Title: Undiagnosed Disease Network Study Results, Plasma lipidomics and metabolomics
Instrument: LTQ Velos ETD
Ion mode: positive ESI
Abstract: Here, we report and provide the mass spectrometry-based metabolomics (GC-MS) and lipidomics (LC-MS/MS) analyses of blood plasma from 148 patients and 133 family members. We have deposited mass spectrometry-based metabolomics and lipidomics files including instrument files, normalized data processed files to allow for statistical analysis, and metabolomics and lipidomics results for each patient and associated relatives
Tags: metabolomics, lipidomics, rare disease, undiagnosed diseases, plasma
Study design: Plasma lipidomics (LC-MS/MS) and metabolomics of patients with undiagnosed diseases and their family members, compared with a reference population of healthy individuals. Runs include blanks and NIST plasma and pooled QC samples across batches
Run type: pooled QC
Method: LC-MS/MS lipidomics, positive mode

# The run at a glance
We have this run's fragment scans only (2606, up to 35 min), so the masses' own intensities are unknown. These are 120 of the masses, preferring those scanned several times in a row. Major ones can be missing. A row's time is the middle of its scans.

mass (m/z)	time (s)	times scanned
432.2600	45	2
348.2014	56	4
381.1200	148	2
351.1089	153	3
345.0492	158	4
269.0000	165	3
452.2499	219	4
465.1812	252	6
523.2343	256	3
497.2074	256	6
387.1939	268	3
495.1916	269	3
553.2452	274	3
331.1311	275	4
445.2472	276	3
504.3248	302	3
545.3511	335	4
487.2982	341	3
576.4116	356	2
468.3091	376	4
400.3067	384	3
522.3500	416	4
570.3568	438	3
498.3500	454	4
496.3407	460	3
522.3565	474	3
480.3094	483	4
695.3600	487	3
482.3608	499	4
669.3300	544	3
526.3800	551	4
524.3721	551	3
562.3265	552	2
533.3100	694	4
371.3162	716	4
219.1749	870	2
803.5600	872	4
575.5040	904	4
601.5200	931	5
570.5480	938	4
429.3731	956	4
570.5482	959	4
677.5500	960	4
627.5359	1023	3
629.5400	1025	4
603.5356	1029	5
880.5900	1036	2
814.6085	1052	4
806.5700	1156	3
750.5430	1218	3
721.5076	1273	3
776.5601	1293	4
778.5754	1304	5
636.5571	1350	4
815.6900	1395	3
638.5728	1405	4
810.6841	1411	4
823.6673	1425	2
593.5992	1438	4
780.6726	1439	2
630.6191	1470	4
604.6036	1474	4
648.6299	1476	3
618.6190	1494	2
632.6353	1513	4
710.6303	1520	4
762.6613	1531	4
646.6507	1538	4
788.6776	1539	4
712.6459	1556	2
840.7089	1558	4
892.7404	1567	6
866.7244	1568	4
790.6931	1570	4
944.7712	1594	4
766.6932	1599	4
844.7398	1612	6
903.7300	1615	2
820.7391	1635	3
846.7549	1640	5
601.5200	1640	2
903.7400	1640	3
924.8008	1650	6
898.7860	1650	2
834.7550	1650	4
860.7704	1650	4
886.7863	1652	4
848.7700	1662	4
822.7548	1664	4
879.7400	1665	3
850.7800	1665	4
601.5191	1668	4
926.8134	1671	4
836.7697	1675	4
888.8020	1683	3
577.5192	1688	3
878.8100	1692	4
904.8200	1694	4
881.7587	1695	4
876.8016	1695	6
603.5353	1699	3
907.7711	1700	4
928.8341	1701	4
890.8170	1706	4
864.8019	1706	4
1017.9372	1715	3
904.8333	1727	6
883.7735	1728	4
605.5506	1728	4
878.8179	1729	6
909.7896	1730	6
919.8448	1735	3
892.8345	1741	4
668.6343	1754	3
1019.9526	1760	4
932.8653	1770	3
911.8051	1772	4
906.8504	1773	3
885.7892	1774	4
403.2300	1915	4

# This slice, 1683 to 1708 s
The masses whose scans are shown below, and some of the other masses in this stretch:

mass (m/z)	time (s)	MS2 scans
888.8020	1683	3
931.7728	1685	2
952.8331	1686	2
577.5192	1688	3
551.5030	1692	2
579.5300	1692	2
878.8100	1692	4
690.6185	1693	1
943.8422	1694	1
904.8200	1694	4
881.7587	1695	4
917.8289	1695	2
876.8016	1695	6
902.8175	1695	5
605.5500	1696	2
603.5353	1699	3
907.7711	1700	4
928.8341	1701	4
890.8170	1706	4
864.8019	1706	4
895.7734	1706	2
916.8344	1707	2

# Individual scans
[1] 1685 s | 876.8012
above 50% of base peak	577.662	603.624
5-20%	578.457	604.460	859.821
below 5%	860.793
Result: The ion is C55H106NO6+. A better scan would help confirm this.

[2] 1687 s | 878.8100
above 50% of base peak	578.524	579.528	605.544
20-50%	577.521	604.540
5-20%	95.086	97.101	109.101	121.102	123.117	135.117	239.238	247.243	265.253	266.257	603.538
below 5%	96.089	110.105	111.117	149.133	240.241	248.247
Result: Ion formula probably C55H106NO6+. What was isolated is the M+2 isotope of that ion.

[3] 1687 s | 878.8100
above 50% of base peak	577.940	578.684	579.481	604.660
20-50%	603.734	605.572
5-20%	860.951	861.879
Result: Ion formula probably C55H106NO6+. What was isolated is the M+2 isotope of that ion.

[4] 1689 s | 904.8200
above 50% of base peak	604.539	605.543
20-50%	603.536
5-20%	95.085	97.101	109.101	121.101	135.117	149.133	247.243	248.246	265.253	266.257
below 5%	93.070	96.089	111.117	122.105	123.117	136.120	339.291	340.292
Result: Ion formula probably C57H108NO6+. What was isolated is the M+2 isotope of that ion.

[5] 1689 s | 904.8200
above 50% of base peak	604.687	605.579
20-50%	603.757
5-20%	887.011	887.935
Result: Ion formula probably C57H108NO6+. What was isolated is the M+2 isotope of that ion.

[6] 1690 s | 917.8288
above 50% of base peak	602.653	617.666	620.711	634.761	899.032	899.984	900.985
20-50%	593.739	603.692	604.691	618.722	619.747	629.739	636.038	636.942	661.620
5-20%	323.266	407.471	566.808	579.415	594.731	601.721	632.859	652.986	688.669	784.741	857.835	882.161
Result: Ion formula probably C57H109N2O6+. A better scan would help confirm this.

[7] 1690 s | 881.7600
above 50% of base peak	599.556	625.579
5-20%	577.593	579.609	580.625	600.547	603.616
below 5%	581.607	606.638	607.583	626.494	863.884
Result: The ion is C55H102NaO6+. A better scan would help confirm this.

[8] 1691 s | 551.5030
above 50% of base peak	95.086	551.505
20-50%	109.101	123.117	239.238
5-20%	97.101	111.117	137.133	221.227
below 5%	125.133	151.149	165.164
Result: The ion is C35H67O4+. Confidence 1.00. Likely class: Glycerolipids.
Peak assignments: 95.086 = C7H11+; 97.101 = C7H13+; 109.101 = C8H13+; 111.117 = C8H15+; 123.117 = C9H15+; 125.133 = C9H17+; 137.133 = C10H17+; 151.149 = C11H19+; 165.164 = C12H21+; 221.227 = C16H29+; 239.238 = C16H31O+; 551.505 = precursor

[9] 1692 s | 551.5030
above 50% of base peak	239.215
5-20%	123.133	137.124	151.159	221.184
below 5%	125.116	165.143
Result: The ion is C35H67O4+. A better scan would help confirm this.

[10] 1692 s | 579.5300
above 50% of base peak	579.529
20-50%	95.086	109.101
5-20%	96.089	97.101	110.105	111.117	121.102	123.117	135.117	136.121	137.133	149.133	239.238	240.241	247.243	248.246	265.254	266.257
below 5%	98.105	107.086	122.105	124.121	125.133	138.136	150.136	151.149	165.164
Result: By mass alone: 165.164 C12H21+, 151.149 C11H19+, 149.133 C11H17+, 137.133 C10H17+, 135.117 C10H15+, 125.133 C9H17+, 123.117 C9H15+, 121.102 C9H13+, 111.117 C8H15+, 109.101 C8H13+, 107.086 C8H11+, 97.101 C7H13+, 95.086 C7H11+. Formula: undetermined. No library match.

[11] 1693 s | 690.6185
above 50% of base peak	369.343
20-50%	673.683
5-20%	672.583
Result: Ion formula probably C47H80NO2+. A better scan would help confirm this.

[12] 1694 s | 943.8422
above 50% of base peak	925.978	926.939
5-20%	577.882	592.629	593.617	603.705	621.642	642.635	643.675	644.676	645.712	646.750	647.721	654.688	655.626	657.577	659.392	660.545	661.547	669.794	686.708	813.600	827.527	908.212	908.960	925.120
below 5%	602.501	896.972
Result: Ion formula probably C59H111N2O6+. This ion alone may not settle the call.

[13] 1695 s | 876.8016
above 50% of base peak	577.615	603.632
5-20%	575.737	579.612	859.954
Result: Ion formula probably C55H106NO6+. A better scan would help confirm this. Confidence 0.78.
Peak assignments: 579.612 = C39H79O2+

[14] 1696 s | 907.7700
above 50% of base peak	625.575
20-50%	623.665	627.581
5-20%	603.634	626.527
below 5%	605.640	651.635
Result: Ion C57H104NaO6+, likely [M+Na]+ of C57H104O6; structure open. A better scan would help confirm this. Confidence 0.91.
Peak assignments: 625.575 = C39H77O5+

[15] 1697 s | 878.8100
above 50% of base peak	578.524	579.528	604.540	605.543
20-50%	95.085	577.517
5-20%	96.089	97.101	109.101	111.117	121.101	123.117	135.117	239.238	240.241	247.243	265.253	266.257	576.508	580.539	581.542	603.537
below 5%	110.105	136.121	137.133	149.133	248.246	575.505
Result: Ion formula probably C55H106NO6+. What was isolated is the M+2 isotope of that ion.

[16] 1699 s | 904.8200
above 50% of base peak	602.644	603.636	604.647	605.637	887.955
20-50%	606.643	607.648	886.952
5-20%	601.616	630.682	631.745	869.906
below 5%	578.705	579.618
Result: Ion formula probably C57H108NO6+. What was isolated is the M+2 isotope of that ion.

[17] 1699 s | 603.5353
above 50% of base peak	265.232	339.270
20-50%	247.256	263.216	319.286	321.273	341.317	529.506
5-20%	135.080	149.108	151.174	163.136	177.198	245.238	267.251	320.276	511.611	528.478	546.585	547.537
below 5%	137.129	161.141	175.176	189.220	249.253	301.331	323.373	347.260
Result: The ion is C39H71O4+. A better scan would help confirm this.

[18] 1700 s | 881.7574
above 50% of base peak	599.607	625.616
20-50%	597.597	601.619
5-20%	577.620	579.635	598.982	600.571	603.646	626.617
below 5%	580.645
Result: Ion C55H102NaO6+, likely [M+Na]+ of C55H102O6; structure open. A better scan would help confirm this. Confidence 0.90.
Peak assignments: 603.646 = C42H83O+; 625.616 = C40H81O4+

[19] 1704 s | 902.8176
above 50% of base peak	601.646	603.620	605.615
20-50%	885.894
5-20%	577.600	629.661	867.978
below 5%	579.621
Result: Appears at about the same time as scan 14, and the two masses fit one molecule, C57H104O6, as [M+Na]+ there and [M+NH4]+ here. The ion is then C57H108NO6+.

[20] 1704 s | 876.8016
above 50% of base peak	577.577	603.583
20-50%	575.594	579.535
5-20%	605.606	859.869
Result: Appears at about the same time as scan 18, and the two masses fit one molecule, C55H102O6, as [M+Na]+ there and [M+NH4]+ here. So this ion is probably C55H106NO6+.

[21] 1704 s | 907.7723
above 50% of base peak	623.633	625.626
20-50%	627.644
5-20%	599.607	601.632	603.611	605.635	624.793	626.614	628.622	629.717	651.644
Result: Ion C57H104NaO6+, likely [M+Na]+ of C57H104O6; structure open. A better scan would help confirm this. Confidence 0.91.
Peak assignments: 601.632 = C42H81O+; 603.611 = C41H79O2+; 623.633 = C41H83O3+; 625.626 = C42H82NaO+

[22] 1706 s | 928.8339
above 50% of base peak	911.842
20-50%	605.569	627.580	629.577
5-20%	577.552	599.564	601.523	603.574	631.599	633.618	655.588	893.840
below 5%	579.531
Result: Ion formula probably C59H110NO6+.

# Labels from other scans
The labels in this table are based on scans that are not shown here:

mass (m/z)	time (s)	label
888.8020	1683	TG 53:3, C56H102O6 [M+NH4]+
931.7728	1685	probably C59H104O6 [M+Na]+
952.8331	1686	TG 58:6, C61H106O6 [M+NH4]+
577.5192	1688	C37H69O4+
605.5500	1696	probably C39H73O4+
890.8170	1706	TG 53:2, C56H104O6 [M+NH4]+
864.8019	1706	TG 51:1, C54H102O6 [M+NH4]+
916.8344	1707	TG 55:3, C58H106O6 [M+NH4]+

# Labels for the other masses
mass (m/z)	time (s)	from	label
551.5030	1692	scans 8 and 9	C35H67O4+
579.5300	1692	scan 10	unknown
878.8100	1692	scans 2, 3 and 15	perhaps an isotope peak of C55H106NO6+
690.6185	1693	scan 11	tentatively C47H80NO2+
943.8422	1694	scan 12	tentatively C59H111N2O6+
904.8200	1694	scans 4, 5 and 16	perhaps an isotope peak of C57H108NO6+
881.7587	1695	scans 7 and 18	probably C55H102O6 [M+Na]+
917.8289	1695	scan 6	tentatively C57H109N2O6+
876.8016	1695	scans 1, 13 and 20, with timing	probably [M+NH4]+ of the molecule that gives 881.7587 (C55H102O6)
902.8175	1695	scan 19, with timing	probably [M+NH4]+ of the molecule that gives 907.7711 (C57H104O6)
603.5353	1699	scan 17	probably C39H71O4+
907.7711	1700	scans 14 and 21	probably C57H104O6 [M+Na]+
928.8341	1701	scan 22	tentatively C59H110NO6+
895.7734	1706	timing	probably [M+Na]+ of the molecule that gives 890.8170 (TG 53:2)

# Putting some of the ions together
- At 1695 s, 2 masses probably come from one molecule, C55H102O6: 881.7587 [M+Na]+ and 876.8016 [M+NH4]+.
- At 1700 s, 2 masses probably come from one molecule, C57H104O6: 907.7711 [M+Na]+ and 902.8175 [M+NH4]+.
- At 1706 s, 2 masses probably come from one molecule, TG 53:2 (C56H104O6): 890.8170 [M+NH4]+ and 895.7734 [M+Na]+.